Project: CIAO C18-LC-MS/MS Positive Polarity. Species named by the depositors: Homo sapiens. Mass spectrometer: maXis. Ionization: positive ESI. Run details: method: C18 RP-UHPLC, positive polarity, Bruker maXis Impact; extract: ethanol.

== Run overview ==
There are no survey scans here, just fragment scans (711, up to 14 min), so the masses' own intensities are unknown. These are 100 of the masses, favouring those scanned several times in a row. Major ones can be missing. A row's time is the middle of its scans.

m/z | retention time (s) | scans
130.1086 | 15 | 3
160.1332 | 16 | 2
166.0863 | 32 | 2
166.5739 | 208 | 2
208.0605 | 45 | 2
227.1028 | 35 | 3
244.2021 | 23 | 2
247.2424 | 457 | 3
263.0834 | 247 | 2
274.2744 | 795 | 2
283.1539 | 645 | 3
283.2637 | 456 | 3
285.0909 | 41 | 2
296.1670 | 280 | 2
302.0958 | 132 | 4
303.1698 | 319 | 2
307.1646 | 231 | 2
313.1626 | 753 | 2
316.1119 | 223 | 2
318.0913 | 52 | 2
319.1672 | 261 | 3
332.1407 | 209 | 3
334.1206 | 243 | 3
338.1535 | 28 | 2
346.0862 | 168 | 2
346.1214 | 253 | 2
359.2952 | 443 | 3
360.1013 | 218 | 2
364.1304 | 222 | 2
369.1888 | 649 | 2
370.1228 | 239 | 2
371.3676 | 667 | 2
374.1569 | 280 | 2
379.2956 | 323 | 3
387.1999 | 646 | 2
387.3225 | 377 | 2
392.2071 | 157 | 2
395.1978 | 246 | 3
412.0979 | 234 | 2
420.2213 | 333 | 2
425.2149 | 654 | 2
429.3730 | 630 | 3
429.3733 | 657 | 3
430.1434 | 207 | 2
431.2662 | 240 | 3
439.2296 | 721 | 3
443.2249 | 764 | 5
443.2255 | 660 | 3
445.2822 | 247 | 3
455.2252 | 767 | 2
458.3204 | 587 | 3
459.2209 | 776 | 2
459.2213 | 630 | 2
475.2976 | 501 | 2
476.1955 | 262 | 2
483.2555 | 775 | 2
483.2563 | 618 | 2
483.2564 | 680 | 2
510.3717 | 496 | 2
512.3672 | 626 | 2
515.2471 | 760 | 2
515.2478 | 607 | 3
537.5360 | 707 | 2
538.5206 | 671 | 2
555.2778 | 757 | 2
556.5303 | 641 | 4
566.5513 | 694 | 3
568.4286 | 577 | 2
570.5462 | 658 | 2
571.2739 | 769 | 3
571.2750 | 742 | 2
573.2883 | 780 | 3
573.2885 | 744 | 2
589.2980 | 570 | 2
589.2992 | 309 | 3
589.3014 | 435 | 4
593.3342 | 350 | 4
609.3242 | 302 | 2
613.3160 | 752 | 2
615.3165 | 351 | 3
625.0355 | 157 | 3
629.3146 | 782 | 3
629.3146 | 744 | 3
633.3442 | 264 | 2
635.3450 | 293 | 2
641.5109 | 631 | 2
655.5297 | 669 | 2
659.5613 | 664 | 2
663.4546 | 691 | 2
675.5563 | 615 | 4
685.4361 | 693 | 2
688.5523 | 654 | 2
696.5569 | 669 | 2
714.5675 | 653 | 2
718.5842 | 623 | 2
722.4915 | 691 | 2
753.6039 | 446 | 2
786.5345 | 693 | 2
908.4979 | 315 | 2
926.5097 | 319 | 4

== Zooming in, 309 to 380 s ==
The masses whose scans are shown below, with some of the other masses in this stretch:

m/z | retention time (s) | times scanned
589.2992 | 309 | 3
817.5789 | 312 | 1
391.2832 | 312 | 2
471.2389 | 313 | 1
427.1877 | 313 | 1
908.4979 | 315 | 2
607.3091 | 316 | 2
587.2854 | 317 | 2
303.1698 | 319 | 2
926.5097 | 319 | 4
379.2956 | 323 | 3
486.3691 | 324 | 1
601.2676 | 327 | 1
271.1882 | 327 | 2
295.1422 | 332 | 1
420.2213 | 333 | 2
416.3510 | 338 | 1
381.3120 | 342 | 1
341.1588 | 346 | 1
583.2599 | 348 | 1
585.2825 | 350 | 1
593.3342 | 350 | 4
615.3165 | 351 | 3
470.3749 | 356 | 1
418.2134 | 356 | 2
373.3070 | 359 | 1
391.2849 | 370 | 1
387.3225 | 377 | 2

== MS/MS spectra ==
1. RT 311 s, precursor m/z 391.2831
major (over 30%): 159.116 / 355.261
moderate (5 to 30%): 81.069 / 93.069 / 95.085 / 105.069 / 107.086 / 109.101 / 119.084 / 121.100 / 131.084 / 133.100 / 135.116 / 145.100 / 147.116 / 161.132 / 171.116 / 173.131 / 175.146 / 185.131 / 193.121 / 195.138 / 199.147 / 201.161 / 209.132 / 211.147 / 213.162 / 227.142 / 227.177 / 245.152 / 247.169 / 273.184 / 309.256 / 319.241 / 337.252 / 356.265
Losses from the precursor: 2 H2O to 355.261, 3 H2O to 337.252. Ion formula C24H39O4+; adduct and structure open. This scan alone may not settle the call.

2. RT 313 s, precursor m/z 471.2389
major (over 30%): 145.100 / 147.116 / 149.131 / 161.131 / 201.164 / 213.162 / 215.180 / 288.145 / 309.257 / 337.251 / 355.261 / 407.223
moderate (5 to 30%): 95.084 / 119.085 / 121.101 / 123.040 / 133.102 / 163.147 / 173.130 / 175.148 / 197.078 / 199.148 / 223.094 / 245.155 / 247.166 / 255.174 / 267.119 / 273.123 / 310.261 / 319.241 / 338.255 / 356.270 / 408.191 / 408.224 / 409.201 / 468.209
Losses from the precursor: CH2O2 + H2O to 407.223. Fragments with one fitting formula: 145.100 C11H13+, 121.101 C9H13+. Formula: undetermined. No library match.

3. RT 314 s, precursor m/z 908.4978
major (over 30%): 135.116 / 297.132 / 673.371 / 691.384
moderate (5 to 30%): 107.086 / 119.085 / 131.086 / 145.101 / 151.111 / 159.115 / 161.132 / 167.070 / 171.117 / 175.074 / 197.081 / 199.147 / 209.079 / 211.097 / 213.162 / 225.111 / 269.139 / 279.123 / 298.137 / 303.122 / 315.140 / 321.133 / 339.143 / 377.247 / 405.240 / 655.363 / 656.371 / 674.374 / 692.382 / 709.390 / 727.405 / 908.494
Ion C47H74NO16+, likely [M+H]+ of C47H73NO16; structure open. Estimated probability 0.94.
Ranked candidates: Nystatin, CC1C=CC=CCCC=CC=CC=CC=CC(OC2OC(C)C(O)C(N)C2O)CC2OC(O)(CC(O)C(O)CCC(O)CC(O)CC(O)CC(=O)OC(C)C(C)C1O)CC(O)C2C(=O)O as [M+H-H2O]+: 0.14; CC1C=CC=CC=CC=CC=CC=CC=CC(OC2OC(C)C(O)C(N)C2O)CC2OC(O)(CC(O)CC(O)C(O)CCC(O)CC(O)CC(=O)OC(C)C(C)C1)CC(O)C2C(=O)O as [M+H]+: 0.12; CC1C=CC=CCCC=CC=CC=CC=CC(OC2OC(C)C(O)C(N)C2O)CC2OC(O)(CC(O)CC(O)C=CCC(O)CC(O)CC(=O)OC(C)C(C)C1O)CC(O)C2C(=O)O as [M+H]+: 0.06; CC1C=CC=CC=CC=CC=CC=CC=CC(OC2OC(C)C(O)C(N)C2O)CC2OC(O)(CCC2C(=O)O)CC(O)CC(O)C(O)CCC(O)CC(O)CC(=O)OC(C)C(C)C1O as [M+H]+: 0.05; CC1C=CC=CC=CC=CC=CC=CC=CC(OC2OC(C)C(O)C(N)C2O)CC2OC(O)(CC(O)CC(O)C(O)CCC(O)CC(O)CC(=O)OC(C)C(C)C1O)CC(O)C2C=O as [M+H]+: 0.03; other: 0.60

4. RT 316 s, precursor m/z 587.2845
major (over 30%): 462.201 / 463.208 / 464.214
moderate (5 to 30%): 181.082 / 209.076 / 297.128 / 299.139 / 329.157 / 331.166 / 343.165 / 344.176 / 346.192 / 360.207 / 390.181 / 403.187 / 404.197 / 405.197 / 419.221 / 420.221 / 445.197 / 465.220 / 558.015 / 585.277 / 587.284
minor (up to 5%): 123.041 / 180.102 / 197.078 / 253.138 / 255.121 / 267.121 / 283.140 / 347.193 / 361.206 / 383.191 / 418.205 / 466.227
Ion C33H39N4O6+, likely [M+H]+ of C33H38N4O6; structure open. Estimated probability 0.90.
Ranked candidates for C33H38N4O6 [M+H]+: C=CC1=C(C)C(=O)NC1=CC1=NC(=Cc2[nH]c(CC3NC(=O)C(CC)=C3C)c(C)c2CCC(=O)O)C(CCC(=O)O)=C1C (in silico): 0.12; other: 0.88

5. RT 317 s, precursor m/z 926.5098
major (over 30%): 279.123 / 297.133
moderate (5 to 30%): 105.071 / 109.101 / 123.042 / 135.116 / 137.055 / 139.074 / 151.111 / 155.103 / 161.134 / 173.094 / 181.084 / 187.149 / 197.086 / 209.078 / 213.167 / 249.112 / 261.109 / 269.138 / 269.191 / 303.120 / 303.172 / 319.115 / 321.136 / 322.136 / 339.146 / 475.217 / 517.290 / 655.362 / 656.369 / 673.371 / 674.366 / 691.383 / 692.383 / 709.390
[M+H]+ of C47H75NO17: Amphotericin A, CC1C=CC=CCCC=CC=CC=CC=CC(OC2OC(C)C(O)C(N)C2O)CC2OC(O)(CC(O)CC(O)C(O)CCC(O)CC(O)CC(=O)OC(C)C(C)C1O)CC(O)C2C(=O)O, or an isomer much like it. Estimated probability 1.00.

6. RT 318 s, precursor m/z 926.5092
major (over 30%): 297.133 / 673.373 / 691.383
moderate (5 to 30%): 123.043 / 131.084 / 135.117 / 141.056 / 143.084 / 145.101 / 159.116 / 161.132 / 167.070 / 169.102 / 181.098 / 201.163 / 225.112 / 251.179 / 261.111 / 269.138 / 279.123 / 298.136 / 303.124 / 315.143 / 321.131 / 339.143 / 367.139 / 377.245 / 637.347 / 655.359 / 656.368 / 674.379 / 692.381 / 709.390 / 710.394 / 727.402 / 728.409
Formula C47H75NO17, ion [M+H]+. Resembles Nystatin (C1CC(O)C(O)CC2(O)CC(O)C(C(=O)O)C(CC(OC3OC(C)C(O)C(N)C3O)C=CC=CC=CC=CCCC=CC=CC(C)C(O)C(C)C(C)OC(=O)CC(O)CC(O)CC1O)O2) but not peak for peak; possibly an isomer. The spectrum does not separate it from Amphotericin A (CC1C=CC=CCCC=CC=CC=CC=CC(OC2OC(C)C(O)C(N)C2O)CC2OC(O)(CC(O)CC(O)C(O)CCC(O)CC(O)CC(=O)OC(C)C(C)C1O)CC(O)C2C(=O)O).

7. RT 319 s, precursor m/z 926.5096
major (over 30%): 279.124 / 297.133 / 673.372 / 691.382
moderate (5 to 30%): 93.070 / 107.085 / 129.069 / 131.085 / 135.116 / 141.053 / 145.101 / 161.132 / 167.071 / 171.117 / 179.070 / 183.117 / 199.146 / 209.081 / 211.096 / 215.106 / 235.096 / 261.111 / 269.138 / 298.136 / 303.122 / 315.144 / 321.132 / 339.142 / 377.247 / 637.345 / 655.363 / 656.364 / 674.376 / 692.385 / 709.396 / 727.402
Level 3: C47H75NO17 | [M+H]+ | Nystatin or isomer | CC1C=CC=CCCC=CC=CC=CC=CC(OC2OC(C)C(O)C(N)C2O)CC2OC(O)(CC(O)C(O)CCC(O)CC(O)CC(O)CC(=O)OC(C)C(C)C1O)CC(O)C2C(=O)O

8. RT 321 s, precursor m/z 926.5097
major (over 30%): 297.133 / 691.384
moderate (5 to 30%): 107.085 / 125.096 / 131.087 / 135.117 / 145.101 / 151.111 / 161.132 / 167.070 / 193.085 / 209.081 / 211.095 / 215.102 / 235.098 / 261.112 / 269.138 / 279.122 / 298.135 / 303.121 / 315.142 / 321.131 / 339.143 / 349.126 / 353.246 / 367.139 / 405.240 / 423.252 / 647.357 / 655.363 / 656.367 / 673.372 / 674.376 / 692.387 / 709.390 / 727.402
Tentative: Nystatin (C47H75NO17, [M+H]+), CC1C=CC=CCCC=CC=CC=CC=CC(OC2OC(C)C(O)C(N)C2O)CC2OC(O)(CC(O)C(O)CCC(O)CC(O)CC(O)CC(=O)OC(C)C(C)C1O)CC(O)C2C(=O)O, or a close isomer.

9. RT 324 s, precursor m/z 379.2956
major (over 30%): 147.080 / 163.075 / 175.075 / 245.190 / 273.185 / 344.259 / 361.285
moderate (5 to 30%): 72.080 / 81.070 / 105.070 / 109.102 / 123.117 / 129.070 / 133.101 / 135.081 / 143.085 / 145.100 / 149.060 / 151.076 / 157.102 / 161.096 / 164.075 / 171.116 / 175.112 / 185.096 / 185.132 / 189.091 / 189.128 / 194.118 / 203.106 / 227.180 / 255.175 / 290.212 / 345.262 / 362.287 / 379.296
Tentative composition C22H39N2O3+. Estimated probability 0.54.

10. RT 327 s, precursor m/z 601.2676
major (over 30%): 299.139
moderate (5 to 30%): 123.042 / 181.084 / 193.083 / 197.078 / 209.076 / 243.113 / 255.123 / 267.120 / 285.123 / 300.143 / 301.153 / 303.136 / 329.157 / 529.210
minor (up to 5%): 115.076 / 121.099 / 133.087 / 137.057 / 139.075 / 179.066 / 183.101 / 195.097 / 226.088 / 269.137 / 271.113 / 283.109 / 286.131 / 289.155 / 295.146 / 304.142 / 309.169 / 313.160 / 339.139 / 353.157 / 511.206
Tentative composition C33H37N4O7+. This scan alone may not settle the call. Estimated probability 0.69.

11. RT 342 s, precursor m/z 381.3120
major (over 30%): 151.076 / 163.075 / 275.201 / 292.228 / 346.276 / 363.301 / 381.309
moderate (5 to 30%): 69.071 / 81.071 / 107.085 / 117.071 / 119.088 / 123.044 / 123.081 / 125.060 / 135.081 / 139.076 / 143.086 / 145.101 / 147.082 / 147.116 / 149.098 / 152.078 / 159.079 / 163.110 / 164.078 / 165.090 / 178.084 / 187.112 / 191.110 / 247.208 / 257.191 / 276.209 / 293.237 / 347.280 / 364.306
Losses from the precursor: H2O to 363.301. Tentative composition C22H41N2O3+.

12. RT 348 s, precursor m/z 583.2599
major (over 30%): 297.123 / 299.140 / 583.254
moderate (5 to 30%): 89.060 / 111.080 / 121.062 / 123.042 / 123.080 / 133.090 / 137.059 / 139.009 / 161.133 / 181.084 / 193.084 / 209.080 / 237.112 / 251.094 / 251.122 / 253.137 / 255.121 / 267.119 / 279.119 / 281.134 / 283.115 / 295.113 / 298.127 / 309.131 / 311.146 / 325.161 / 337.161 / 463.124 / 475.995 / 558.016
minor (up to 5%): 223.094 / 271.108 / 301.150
Fragments with one fitting formula: 161.133 C12H17+, 111.080 C7H11O+, 89.060 C4H9O2+. Formula: undetermined. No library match.

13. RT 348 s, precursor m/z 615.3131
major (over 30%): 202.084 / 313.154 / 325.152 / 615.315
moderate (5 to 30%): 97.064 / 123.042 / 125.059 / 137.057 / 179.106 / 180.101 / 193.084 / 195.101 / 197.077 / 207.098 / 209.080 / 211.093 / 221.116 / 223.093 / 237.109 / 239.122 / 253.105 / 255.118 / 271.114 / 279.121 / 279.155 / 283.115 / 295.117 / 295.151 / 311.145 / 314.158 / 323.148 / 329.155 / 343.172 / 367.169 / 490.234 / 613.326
Ion C33H44N4NaO6+, likely [M+Na]+ of C33H44N4O6; structure open. This scan alone may not settle the call. Estimated probability 0.75.
Ranked candidates for C33H44N4O6 [M+Na]+: Urobilinogen, CCC1=C(C)C(Cc2[nH]c(Cc3[nH]c(CC4NC(=O)C(C)=C4CC)c(C)c3CCC(=O)O)c(CCC(=O)O)c2C)NC1=O: 0.38; CCC1=C(C)C(Cc2[nH]c(Cc3[nH]c(CC4NC(=O)C(CC)=C4C)c(C)c3CCC(=O)O)c(CCC(=O)O)c2C)NC1=O: 0.07; other: 0.55

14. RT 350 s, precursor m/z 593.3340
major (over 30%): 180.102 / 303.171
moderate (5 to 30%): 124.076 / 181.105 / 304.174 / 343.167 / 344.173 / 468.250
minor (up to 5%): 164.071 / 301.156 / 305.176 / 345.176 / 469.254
Appears at about the same time as scan 13, and the two masses fit one molecule, C33H44N4O6, as [M+Na]+ there and [M+H]+ here. Tentatively Urobilinogen, CCC1=C(C)C(Cc2[nH]c(Cc3[nH]c(CC4NC(=O)C(C)=C4CC)c(C)c3CCC(=O)O)c(CCC(=O)O)c2C)NC1=O (C33H44N4O6, [M+H]+). Estimated probability 0.65. Likely class: Tetrapyrroles and derivatives.
Ranked candidates for C33H44N4O6 [M+H]+: Urobilinogen, CCC1=C(C)C(Cc2[nH]c(Cc3[nH]c(CC4NC(=O)C(C)=C4CC)c(C)c3CCC(=O)O)c(CCC(=O)O)c2C)NC1=O: 0.65; CCC1=C(C)C(Cc2[nH]c(Cc3[nH]c(CC4NC(=O)C(CC)=C4C)c(C)c3CCC(=O)O)c(CCC(=O)O)c2C)NC1=O: 0.06; other: 0.29

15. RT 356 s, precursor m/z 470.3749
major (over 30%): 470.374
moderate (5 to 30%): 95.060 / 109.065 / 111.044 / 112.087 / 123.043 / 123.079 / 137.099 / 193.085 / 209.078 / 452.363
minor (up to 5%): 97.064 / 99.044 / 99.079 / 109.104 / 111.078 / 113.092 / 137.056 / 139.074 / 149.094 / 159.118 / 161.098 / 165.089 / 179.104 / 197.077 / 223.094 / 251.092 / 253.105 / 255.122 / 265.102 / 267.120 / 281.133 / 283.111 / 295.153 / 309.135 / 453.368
Losses from the precursor: H2O to 452.363. Tentative composition C29H48N3O2+. Estimated probability 0.54.

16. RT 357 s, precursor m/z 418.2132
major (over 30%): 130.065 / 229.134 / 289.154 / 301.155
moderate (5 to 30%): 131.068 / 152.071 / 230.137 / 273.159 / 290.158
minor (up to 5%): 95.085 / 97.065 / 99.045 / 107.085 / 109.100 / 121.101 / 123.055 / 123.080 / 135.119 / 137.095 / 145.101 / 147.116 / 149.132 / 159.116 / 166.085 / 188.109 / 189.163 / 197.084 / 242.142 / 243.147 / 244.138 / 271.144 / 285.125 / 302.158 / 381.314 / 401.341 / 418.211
Ion C25H28N3O3+, likely [M+H]+ of C25H27N3O3; structure open. Estimated probability 0.86.

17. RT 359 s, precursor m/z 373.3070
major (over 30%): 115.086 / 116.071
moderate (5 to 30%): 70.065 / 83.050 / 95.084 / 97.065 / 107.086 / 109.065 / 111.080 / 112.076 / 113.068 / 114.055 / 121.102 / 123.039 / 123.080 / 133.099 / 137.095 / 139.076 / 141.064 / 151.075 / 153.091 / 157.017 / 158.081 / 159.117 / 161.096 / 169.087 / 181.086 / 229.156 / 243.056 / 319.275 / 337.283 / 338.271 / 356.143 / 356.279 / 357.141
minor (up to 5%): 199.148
Tentative composition C20H41N2O4+. Estimated probability 0.78. Likely class: Carboxylic acids and derivatives.

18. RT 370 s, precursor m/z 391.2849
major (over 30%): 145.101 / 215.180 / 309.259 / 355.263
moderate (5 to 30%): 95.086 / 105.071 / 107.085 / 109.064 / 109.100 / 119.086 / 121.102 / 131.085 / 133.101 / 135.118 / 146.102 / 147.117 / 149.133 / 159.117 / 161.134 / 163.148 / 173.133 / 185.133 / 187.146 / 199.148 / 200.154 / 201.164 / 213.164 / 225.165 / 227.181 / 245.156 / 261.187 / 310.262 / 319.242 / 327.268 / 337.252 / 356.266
[M+H]+ of 12-Ketolithocholic acid (C24H38O4); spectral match. CC(CCC(=O)O)C1CCC2C3CCC4CC(O)CCC4(C)C3CC(=O)C12C A positional isomer or stereoisomer could give the same spectrum.

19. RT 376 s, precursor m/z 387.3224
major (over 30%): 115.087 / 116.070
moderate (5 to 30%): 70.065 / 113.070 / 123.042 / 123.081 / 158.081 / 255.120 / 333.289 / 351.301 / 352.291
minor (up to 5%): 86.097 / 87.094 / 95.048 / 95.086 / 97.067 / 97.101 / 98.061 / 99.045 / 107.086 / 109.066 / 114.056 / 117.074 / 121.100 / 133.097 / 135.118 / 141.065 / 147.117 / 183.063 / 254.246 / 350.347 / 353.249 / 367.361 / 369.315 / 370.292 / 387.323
[M+H]+ of C21H42N2O4; a weak lead is 3-hydroxyhexadecanoyl ornithine, CCCCCCCCCCCCCC(O)CC(=O)NC(CCCN)C(=O)O or something close to it. Estimated probability 0.57.
Ranked candidates for C21H42N2O4 [M+H]+: 3-hydroxyhexadecanoyl ornithine, CCCCCCCCCCCCCC(O)CC(=O)NC(CCCN)C(=O)O: 0.28; other: 0.72

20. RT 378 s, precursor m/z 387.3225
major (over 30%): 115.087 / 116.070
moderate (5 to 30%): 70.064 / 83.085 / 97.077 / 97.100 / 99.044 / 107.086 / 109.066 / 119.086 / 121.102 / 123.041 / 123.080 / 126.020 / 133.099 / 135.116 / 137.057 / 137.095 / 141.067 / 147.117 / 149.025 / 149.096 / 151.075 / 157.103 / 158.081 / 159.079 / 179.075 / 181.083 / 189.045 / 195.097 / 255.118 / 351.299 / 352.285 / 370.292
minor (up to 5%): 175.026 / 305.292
Ion C21H43N2O4+, likely [M+H]+ of C21H42N2O4; structure open. Estimated probability 0.90.
Ranked candidates for C21H42N2O4 [M+H]+: CCCCCCCCCCCCCC(O)CC(=O)NCCCC(N)C(=O)O (in silico): 0.12; 3-hydroxyhexadecanoyl ornithine, CCCCCCCCCCCCCC(O)CC(=O)NC(CCCN)C(=O)O: 0.03; other: 0.85

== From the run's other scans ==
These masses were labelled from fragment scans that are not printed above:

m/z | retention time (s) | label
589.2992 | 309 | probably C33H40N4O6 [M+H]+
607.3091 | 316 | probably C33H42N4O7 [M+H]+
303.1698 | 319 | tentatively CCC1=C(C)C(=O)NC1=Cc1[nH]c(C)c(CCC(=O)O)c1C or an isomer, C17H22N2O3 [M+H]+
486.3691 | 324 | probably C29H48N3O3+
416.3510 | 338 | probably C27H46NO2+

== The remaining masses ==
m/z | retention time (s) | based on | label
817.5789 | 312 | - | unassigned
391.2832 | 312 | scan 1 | probably C24H39O4+
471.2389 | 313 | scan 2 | unassigned
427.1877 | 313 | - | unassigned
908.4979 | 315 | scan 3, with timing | probably [M+H-H2O]+ of the molecule that gives 926.5097 (Amphotericin A or an isomer)
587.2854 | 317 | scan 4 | probably C33H38N4O6 [M+H]+
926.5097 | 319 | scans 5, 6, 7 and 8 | Amphotericin A or an isomer, C47H75NO17 [M+H]+
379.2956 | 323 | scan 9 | tentatively C22H39N2O3+
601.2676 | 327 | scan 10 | tentatively C33H37N4O7+
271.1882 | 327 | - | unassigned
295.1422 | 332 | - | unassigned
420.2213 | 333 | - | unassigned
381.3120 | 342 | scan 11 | tentatively C22H41N2O3+
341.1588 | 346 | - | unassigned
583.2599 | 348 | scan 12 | unassigned
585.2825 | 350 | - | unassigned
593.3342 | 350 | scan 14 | tentatively Urobilinogen, C33H44N4O6 [M+H]+
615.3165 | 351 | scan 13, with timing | probably [M+Na]+ of the molecule that gives 593.3342 (tentatively Urobilinogen)
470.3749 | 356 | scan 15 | tentatively C29H48N3O2+
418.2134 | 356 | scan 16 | probably C25H27N3O3 [M+H]+
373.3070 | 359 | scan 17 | tentatively C20H41N2O4+
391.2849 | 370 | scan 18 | putatively 12-Ketolithocholic acid, C24H38O4 [M+H]+
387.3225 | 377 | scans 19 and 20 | tentatively 3-hydroxyhexadecanoyl ornithine or an isomer, C21H42N2O4 [M+H]+

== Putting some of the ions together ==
- At 319 s, 2 masses probably come from one molecule, Amphotericin A or an isomer (C47H75NO17): 926.5097 [M+H]+ and 908.4979 [M+H-H2O]+.
- At 350 s, 2 masses probably come from one molecule, tentatively Urobilinogen (C33H44N4O6): 593.3342 [M+H]+ and 615.3165 [M+Na]+.